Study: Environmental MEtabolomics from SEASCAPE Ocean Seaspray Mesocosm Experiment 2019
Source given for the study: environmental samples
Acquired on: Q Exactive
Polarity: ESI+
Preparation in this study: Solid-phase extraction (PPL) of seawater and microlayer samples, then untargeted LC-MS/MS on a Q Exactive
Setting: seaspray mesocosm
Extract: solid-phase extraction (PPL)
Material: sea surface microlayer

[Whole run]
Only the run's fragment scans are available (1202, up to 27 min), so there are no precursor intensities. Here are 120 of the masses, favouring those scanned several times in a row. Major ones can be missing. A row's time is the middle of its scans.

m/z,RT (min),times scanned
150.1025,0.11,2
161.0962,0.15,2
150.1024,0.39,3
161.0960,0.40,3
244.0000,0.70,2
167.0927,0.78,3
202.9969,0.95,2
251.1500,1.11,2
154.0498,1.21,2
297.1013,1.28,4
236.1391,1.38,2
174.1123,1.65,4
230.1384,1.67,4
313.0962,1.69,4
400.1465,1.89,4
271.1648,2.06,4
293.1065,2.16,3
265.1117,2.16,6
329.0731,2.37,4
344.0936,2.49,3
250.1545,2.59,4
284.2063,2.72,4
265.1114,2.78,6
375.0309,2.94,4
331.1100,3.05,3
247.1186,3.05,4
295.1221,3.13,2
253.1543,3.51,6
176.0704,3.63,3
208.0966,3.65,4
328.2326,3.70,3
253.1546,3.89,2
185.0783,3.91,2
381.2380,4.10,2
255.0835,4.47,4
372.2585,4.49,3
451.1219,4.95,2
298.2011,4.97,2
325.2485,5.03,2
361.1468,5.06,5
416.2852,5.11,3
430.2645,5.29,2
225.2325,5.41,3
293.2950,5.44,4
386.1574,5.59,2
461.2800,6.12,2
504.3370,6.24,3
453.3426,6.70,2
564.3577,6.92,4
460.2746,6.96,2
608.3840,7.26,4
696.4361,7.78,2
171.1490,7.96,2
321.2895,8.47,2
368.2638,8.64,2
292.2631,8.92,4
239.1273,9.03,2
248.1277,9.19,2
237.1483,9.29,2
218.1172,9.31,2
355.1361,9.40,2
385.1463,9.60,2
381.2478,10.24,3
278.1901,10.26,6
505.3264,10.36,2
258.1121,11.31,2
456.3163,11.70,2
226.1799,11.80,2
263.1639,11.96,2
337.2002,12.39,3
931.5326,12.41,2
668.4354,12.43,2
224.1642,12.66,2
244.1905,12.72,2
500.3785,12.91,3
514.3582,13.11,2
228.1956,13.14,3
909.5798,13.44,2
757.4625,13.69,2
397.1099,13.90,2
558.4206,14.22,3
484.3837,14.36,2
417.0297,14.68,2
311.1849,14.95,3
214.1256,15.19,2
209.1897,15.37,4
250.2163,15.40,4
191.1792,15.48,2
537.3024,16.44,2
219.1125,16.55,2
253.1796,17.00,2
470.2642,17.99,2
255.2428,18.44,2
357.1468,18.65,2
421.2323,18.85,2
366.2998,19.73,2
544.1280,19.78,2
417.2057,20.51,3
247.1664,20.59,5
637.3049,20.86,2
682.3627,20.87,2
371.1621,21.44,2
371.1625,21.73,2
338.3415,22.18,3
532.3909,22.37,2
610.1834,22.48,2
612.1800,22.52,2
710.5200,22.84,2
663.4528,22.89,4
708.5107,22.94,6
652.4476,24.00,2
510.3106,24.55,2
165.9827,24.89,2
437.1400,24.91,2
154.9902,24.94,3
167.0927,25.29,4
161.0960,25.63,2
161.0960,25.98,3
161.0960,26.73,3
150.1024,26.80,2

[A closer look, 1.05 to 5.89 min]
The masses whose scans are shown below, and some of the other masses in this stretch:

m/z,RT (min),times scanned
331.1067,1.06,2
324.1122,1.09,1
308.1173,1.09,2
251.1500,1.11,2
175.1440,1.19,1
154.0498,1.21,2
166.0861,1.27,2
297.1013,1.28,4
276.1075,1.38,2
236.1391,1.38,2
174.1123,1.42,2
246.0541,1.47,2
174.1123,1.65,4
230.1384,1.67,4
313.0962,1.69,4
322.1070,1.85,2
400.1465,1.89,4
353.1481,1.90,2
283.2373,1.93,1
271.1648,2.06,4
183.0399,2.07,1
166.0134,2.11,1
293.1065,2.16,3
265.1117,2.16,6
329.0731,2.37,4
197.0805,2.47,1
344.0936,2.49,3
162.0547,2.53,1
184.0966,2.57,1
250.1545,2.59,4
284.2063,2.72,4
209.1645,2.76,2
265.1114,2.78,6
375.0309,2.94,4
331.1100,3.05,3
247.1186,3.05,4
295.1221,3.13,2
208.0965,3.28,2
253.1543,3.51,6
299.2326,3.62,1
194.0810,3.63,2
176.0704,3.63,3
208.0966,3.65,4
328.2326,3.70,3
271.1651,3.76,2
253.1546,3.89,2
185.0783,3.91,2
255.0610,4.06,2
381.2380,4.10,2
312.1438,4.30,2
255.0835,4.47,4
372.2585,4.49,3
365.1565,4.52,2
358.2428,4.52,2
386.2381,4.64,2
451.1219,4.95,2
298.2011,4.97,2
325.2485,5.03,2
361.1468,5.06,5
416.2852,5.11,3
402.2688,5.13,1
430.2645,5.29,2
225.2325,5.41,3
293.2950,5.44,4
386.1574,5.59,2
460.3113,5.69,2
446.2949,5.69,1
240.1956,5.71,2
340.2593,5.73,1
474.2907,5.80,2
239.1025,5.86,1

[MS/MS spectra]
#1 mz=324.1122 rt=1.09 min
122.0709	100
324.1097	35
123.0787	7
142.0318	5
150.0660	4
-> Composition C13H18N5O3S+; not identified further.
Assigned peaks:
  324.1097 C13H18N5O3S+ precursor
  150.0660 C7H8N3O+
  142.0318 C6H8NOS+
  122.0709 C6H8N3+

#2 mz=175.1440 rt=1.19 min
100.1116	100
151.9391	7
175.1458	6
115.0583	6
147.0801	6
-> C8H19N2O2+; most likely C8H18N2O2 as [M+H]+. No structure assigned. Class: Carboxylic acids and derivatives.
Assigned peaks:
  100.1116 C6H14N+
Candidates for C8H18N2O2 [M+H]+, with the chance of each:
  3-amino-2-hydroxyoctanamide, CCCCCC(N)C(O)C(N)=O (0.08)
  6-aminohexyl 2-aminoacetate, NCCCCCCOC(=O)CN (0.05)
  not listed (0.87)

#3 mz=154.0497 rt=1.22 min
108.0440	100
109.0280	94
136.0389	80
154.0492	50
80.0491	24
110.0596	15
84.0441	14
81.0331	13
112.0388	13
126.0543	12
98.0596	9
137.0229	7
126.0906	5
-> Composition C7H8NO3+; not identified further.
Assigned peaks:
  154.0492 C7H8NO3+ precursor
  137.0229 C7H5O3+
  136.0389 C7H6NO2+
  126.0543 C6H8NO2+
  112.0388 C5H6NO2+
  110.0596 C6H8NO+
  109.0280 C6H5O2+
  108.0440 C6H6NO+
  98.0596 C5H8NO+
  84.0441 C4H6NO+
  81.0331 C5H5O+
  80.0491 C5H6N+

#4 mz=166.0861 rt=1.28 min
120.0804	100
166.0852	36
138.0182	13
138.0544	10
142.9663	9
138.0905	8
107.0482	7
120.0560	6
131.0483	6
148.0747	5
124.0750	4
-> [M+H]+ of C9H11NO2, probably Phenylalanine, NC(Cc1ccccc1)C(=O)O.
Assigned peaks:
  166.0852 C9H12NO2+ precursor
  148.0747 C9H10NO+
  138.0905 C8H12NO+
  138.0544 C7H8NO2+
  131.0483 C9H7O+
  124.0750 C7H10NO+
  120.0804 C8H10N+ phenylalanine immonium
  107.0482 C7H7O+
Candidates for C9H11NO2 [M+H]+, with the chance of each:
  Phenylalanine, NC(Cc1ccccc1)C(=O)O (0.77)
  not listed (0.23)

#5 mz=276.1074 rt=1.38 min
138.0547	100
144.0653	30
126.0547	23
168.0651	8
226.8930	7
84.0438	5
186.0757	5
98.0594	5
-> Composition C11H18NO7+; not identified further. Class: Organooxygen compounds.
Assigned peaks:
  186.0757 C8H12NO4+
  168.0651 C8H10NO3+
  144.0653 C6H10NO3+
  138.0547 C7H8NO2+
  126.0547 C6H8NO2+
  98.0594 C5H8NO+
  84.0438 C4H6NO+

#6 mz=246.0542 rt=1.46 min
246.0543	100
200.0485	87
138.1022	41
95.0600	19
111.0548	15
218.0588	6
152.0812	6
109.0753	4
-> Best formula C8H11N3O4S as [M+H]+; not identified further.
Assigned peaks:
  246.0543 C8H12N3O4S+ precursor
  218.0588 C7H12N3O3S+
  200.0485 C7H10N3O2S+
  152.0812 C7H10N3O+
  138.1022 C7H12N3+
  111.0548 C5H7N2O+
  109.0753 C6H9N2+
  95.0600 C5H7N2+

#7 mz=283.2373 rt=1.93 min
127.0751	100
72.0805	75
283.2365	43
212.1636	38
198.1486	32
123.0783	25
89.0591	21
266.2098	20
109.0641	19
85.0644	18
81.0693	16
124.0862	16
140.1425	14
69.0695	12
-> C16H31N2O2+; most likely C16H30N2O2 as [M+H]+. No structure assigned.
Assigned peaks:
  283.2365 C16H31N2O2+ precursor
  266.2098 C16H28NO2+
  212.1636 C12H22NO2+
  198.1486 C11H20NO2+
  140.1425 C9H18N+
  127.0751 C7H11O2+
  109.0641 C7H9O+
  85.0644 C5H9O+
  81.0693 C6H9+
  72.0805 C4H10N+
  69.0695 C5H9+

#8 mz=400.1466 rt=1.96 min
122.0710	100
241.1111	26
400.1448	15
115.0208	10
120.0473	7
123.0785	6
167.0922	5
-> Fragments with one fitting formula: 167.0922 C7H11N4O+, 122.0710 C6H8N3+.

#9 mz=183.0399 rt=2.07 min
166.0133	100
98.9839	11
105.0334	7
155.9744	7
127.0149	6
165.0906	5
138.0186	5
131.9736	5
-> C7H7N2O4+; most likely C7H6N2O4 as [M+H]+. No structure assigned.
Assigned peaks:
  166.0133 C7H4NO4+
  138.0186 C6H4NO3+

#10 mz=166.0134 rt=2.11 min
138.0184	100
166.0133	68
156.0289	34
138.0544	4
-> Comes out with scan 9, and together they fit one molecule, C7H6N2O4, as [M+H]+ there and [M+H-NH3]+ here. That would make the ion C7H4NO4+.
Assigned peaks:
  166.0133 C7H4NO4+ precursor
  138.0184 C6H4NO3+

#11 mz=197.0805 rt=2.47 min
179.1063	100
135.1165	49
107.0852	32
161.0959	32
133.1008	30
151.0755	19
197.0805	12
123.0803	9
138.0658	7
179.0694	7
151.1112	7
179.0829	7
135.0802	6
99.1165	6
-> Composition C10H13O4+; not identified further. May be an in-source fragment.

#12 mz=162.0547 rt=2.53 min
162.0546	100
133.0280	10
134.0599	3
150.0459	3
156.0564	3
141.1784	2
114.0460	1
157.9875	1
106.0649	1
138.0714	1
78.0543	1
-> Composition C9H8NO2+; not identified further.
Assigned peaks:
  162.0546 C9H8NO2+ precursor
  134.0599 C8H8NO+
  133.0280 C8H5O2+
  106.0649 C7H8N+
Candidates, with the chance of each:
  2-(methylcarbamoyl)benzoic acid, CNC(=O)c1ccccc1C(=O)O as [M+H-H2O]+ (0.07)
  N-Methylphthalimide, CN1C(=O)c2ccccc2C1=O as [M+H]+ (0.05)
  Hippuric acid, O=C(O)CNC(=O)c1ccccc1 as [M+H-H2O]+ (0.04)
  not listed (0.84)

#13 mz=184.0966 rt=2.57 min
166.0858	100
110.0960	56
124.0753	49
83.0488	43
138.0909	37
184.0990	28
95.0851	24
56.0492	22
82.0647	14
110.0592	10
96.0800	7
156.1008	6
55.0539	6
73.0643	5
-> C9H14NO3+; most likely C9H13NO3 as [M+H]+. No structure assigned.
Assigned peaks:
  166.0858 C9H12NO2+
  156.1008 C8H14NO2+
  138.0909 C8H12NO+
  124.0753 C7H10NO+
  110.0960 C7H12N+
  110.0592 C6H8NO+
  96.0800 C6H10N+
  95.0851 C7H11+
  83.0488 C5H7O+
  82.0647 C5H8N+
  73.0643 C4H9O+
  56.0492 C3H6N+
  55.0539 C4H7+

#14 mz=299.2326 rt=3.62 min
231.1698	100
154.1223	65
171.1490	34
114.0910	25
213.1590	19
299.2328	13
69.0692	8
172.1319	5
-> C16H31N2O3+; most likely C16H30N2O3 as [M+H]+. No structure assigned.
Assigned peaks:
  299.2328 C16H31N2O3+ precursor
  231.1698 C11H23N2O3+
  213.1590 C11H21N2O2+
  172.1319 C9H18NO2+
  171.1490 C9H19N2O+
  154.1223 C9H16NO+
  114.0910 C6H12NO+
  69.0692 C5H9+

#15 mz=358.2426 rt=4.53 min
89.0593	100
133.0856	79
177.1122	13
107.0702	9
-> C15H36NO8+; most likely C15H32O8 as [M+NH4]+. No structure assigned.
Assigned peaks:
  177.1122 C8H17O4+
  133.0856 C6H13O3+
  107.0702 C4H11O3+
  89.0593 C4H9O2+

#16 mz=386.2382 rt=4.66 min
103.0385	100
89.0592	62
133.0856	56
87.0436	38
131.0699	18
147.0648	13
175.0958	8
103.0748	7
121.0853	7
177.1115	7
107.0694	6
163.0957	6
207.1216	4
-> C16H36NO9+; most likely C16H32O9 as [M+NH4]+. No structure assigned. Class: Carboxylic acids and derivatives.
Assigned peaks:
  207.1216 C9H19O5+
  177.1115 C8H17O4+
  175.0958 C8H15O4+
  163.0957 C7H15O4+
  147.0648 C6H11O4+
  133.0856 C6H13O3+
  131.0699 C6H11O3+
  121.0853 C5H13O3+
  107.0694 C4H11O3+
  103.0748 C5H11O2+
  103.0385 C4H7O3+
  89.0592 C4H9O2+
  87.0436 C4H7O2+
Candidates for C16H32O9 [M+NH4]+, with the chance of each:
  CCOC(=O)COCCOCCOCCOCCOCCOCCO (0.47)
  COC(=O)CCOCCOCCOCCOCCOCCOCCO (0.04)
  OCCOCCOCCOC=COCCOCCOCCOCCO (in silico) (0.03)
  not listed (0.46)

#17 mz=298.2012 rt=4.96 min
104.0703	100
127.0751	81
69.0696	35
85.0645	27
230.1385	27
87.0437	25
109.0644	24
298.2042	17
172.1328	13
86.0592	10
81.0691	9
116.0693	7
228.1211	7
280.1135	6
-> Composition C16H28NO4+; not identified further.
Assigned peaks:
  230.1385 C11H20NO4+
  172.1328 C9H18NO2+
  127.0751 C7H11O2+
  116.0693 C5H10NO2+
  109.0644 C7H9O+
  104.0703 C4H10NO2+
  87.0437 C4H7O2+
  86.0592 C4H8NO+
  85.0645 C5H9O+
  81.0691 C6H9+
  69.0696 C5H9+

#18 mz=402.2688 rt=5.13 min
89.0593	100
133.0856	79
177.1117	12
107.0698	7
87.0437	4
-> C17H40NO9+; most likely C17H36O9 as [M+NH4]+. No structure assigned. Class: Organooxygen compounds.
Assigned peaks:
  177.1117 C8H17O4+
  133.0856 C6H13O3+
  107.0698 C4H11O3+
  89.0593 C4H9O2+
  87.0437 C4H7O2+
Candidates for C17H36O9 [M+NH4]+, with the chance of each:
  COCCOCCOCCOCCOCCOCCOCCOCCO (0.23)
  OCCOCCOCCOCCCOCCOCCOCCOCCO (in silico) (0.06)
  OCCOCCOCCCOCCOCCOCCOCCOCCO (in silico) (0.03)
  not listed (0.68)

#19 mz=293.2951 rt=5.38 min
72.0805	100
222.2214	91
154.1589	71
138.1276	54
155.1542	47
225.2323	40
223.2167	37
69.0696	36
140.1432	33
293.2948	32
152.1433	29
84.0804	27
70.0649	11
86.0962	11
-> Composition C19H37N2+; not identified further.
Assigned peaks:
  293.2948 C19H37N2+ precursor
  225.2323 C14H29N2+
  223.2167 C14H27N2+
  222.2214 C15H28N+
  155.1542 C9H19N2+
  154.1589 C10H20N+
  152.1433 C10H18N+
  140.1432 C9H18N+
  138.1276 C9H16N+
  86.0962 C5H12N+
  84.0804 C5H10N+
  72.0805 C4H10N+
  70.0649 C4H8N+
  69.0696 C5H9+

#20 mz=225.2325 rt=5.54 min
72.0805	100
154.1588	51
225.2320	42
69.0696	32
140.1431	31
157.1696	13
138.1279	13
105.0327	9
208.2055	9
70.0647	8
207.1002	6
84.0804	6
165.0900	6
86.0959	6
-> Composition C14H29N2+; not identified further. Class: Organonitrogen compounds.
Assigned peaks:
  225.2320 C14H29N2+ precursor
  208.2055 C14H26N+
  157.1696 C9H21N2+
  154.1588 C10H20N+
  140.1431 C9H18N+
  138.1279 C9H16N+
  86.0959 C5H12N+
  84.0804 C5H10N+
  72.0805 C4H10N+
  70.0647 C4H8N+
  69.0696 C5H9+

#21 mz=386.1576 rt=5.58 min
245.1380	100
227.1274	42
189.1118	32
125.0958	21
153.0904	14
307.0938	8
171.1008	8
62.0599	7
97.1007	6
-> Best ion formula, uncertain: C14H29NO9P+.
Assigned peaks:
  307.0938 C12H20O7P+
  245.1380 C12H21O5+
  227.1274 C12H19O4+
  189.1118 C9H17O4+
  171.1008 C9H15O3+
  153.0904 C9H13O2+
  125.0958 C8H13O+
  97.1007 C7H13+
  62.0599 C2H8NO+

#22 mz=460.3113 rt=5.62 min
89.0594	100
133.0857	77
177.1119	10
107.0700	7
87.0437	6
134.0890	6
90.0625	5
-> C20H46NO10+; most likely C20H42O10 as [M+NH4]+. No structure assigned. Class: Organooxygen compounds.
Assigned peaks:
  177.1119 C8H17O4+
  133.0857 C6H13O3+
  107.0700 C4H11O3+
  89.0594 C4H9O2+
  87.0437 C4H7O2+
Candidates for C20H42O10 [M+NH4]+, with the chance of each:
  OCCOCCOCCOCCOCCCCOCCOCCOCCOCCO (0.48)
  PEG-10EO, CCOCCOCCOCCOCCOCCOCCOCCOCCOCCO (0.08)
  not listed (0.44)

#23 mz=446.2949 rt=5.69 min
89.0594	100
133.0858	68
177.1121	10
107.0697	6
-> C19H44NO10+; most likely C19H40O10 as [M+NH4]+. No structure assigned. Class: Organooxygen compounds.
Assigned peaks:
  177.1121 C8H17O4+
  133.0858 C6H13O3+
  107.0697 C4H11O3+
  89.0594 C4H9O2+
Candidates for C19H40O10 [M+NH4]+, with the chance of each:
  CC(O)COCCOCCOCCOCCOCCOCCOCCOCCO (0.27)
  CC(CO)OCCOCCOCCOCCOCCOCCOCCOCCO (in silico) (0.09)
  nonaethylene glycol monomethyl ether, COCCOCCOCCOCCOCCOCCOCCOCCOCCO (0.07)
  OCCCOCCOCCOCCOCCOCCOCCOCCOCCO (in silico) (0.04)
  not listed (0.53)

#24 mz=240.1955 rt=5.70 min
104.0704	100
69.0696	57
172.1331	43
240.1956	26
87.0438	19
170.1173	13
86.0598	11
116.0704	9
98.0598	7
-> Composition C14H26NO2+; not identified further.
Assigned peaks:
  240.1956 C14H26NO2+ precursor
  172.1331 C9H18NO2+
  170.1173 C9H16NO2+
  116.0704 C5H10NO2+
  104.0704 C4H10NO2+
  98.0598 C5H8NO+
  87.0438 C4H7O2+
  86.0598 C4H8NO+
  69.0696 C5H9+

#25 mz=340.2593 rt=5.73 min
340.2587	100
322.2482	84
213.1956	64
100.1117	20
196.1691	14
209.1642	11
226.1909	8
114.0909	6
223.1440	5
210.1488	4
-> C18H34N3O3+; most likely C18H33N3O3 as [M+H]+. No structure assigned.
Assigned peaks:
  340.2587 C18H34N3O3+ precursor
  322.2482 C18H32N3O2+
  226.1909 C12H24N3O+
  223.1440 C12H19N2O2+
  213.1956 C12H25N2O+
  210.1488 C12H20NO2+
  209.1642 C12H21N2O+
  196.1691 C12H22NO+
  114.0909 C6H12NO+
  100.1117 C6H14N+
Candidates for C18H33N3O3 [M+H]+, with the chance of each:
  O=C1CCCCCNC(=O)CCCCC(=O)NCCCCCCN1 (in silico) (0.17)
  O=C1CCCCCNC(=O)CCCCCNC(=O)CCCCCN1 (0.12)
  not listed (0.71)

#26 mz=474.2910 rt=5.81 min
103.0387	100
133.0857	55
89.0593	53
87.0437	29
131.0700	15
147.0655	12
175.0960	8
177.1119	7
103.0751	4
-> C20H44NO11+; most likely C20H40O11 as [M+NH4]+. No structure assigned.
Assigned peaks:
  177.1119 C8H17O4+
  175.0960 C8H15O4+
  147.0655 C6H11O4+
  133.0857 C6H13O3+
  131.0700 C6H11O3+
  103.0751 C5H11O2+
  103.0387 C4H7O3+
  89.0593 C4H9O2+
  87.0437 C4H7O2+
Candidates for C20H40O11 [M+NH4]+, with the chance of each:
  CCOC(=O)COCCOCCOCCOCCOCCOCCOCCOCCO (in silico) (0.19)
  not listed (0.81)

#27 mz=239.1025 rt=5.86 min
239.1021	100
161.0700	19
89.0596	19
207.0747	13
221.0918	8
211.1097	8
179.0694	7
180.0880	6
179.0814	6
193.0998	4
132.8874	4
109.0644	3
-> Composition C11H15N2O4+; not identified further.
Assigned peaks:
  239.1021 C11H15N2O4+ precursor
  221.0918 C11H13N2O3+
  180.0880 C9H12N2O2+•
  179.0814 C9H11N2O2+
  179.0694 C10H11O3+
  161.0700 C9H9N2O+
  109.0644 C7H9O+
  89.0596 C4H9O2+
Candidates for C11H14N2O4 [M+H]+, with the chance of each:
  Methyl 3-hydroxy-2-(picolinamido)butanoate, COC(=O)C(NC(=O)c1ccccn1)C(C)O (0.20)
  3-[5-(3-methoxy-3-oxopropyl)pyrazin-2-yl]propanoic acid, COC(=O)CCc1cnc(CCC(=O)O)cn1 (0.06)
  not listed (0.74)

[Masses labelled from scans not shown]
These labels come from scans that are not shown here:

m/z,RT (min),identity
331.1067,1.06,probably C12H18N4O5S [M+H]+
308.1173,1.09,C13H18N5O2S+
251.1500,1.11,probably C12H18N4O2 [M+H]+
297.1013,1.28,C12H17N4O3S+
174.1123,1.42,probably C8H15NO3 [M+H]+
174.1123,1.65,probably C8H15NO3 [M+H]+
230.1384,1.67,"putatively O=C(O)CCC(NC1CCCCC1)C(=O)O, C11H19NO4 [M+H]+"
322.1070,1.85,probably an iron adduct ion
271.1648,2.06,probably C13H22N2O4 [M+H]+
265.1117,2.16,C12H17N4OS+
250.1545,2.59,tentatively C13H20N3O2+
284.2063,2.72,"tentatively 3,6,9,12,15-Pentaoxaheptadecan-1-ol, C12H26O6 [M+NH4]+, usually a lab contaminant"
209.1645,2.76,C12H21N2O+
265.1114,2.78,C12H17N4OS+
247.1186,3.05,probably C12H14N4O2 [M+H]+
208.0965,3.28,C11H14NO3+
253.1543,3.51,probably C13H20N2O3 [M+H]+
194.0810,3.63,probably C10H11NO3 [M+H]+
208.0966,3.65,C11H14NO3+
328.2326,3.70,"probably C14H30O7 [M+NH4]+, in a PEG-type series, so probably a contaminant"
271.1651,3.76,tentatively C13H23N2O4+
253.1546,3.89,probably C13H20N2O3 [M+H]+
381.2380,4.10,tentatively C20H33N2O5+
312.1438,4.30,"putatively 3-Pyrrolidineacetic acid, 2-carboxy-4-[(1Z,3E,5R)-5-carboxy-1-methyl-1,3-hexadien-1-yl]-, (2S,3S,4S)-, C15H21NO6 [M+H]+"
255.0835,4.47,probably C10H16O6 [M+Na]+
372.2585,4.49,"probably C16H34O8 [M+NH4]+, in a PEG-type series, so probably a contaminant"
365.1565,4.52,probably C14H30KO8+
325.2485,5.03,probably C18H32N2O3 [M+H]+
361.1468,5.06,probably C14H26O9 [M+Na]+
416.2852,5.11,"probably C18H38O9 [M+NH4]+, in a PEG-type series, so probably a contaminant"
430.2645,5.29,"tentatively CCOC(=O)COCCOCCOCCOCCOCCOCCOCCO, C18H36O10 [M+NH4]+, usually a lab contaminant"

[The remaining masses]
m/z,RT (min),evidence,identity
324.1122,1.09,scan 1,C13H18N5O3S+
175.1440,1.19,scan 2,probably C8H18N2O2 [M+H]+
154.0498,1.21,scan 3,C7H8NO3+
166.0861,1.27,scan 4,"likely Phenylalanine, C9H11NO2 [M+H]+"
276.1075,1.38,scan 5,C11H18NO7+
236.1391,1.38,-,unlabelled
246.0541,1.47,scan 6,probably C8H11N3O4S [M+H]+
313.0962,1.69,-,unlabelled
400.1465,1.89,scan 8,unlabelled
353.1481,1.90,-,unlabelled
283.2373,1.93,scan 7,probably C16H30N2O2 [M+H]+
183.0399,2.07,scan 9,probably C7H6N2O4 [M+H]+
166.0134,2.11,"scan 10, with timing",probably [M+H-NH3]+ of the molecule that gives 183.0399 (C7H6N2O4)
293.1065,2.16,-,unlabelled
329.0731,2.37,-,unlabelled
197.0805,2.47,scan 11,probably C10H13O4+
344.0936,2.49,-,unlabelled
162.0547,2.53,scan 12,C9H8NO2+
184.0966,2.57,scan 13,probably C9H13NO3 [M+H]+
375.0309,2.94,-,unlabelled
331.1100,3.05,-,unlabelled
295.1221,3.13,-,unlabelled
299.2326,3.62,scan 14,probably C16H30N2O3 [M+H]+
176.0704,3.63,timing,probably [M+H-H2O]+ of the molecule that gives 194.0810 (C10H11NO3)
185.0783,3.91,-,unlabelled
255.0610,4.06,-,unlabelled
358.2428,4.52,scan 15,probably C15H32O8 [M+NH4]+
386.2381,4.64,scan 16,"probably C16H32O9 [M+NH4]+, in a PEG-type series, so probably a contaminant"
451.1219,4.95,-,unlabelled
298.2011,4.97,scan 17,C16H28NO4+
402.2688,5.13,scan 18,probably C17H36O9 [M+NH4]+
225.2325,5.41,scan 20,C14H29N2+
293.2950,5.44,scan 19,C19H37N2+
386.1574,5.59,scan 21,tentatively C14H29NO9P+
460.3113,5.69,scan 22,"probably C20H42O10 [M+NH4]+, in a PEG-type series, so probably a contaminant"
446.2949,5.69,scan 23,probably C19H40O10 [M+NH4]+
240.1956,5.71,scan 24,C14H26NO2+
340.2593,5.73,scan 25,probably C18H33N3O3 [M+H]+
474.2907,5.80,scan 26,"probably C20H40O11 [M+NH4]+, in a PEG-type series, so probably a contaminant"
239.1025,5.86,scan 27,C11H15N2O4+

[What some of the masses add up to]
- At 2.07 min, 2 masses probably come from one molecule, C7H6N2O4: 183.0399 [M+H]+ and 166.0134 [M+H-NH3]+.
- At 3.63 min, 2 masses probably come from one molecule, C10H11NO3: 194.0810 [M+H]+ and 176.0704 [M+H-H2O]+.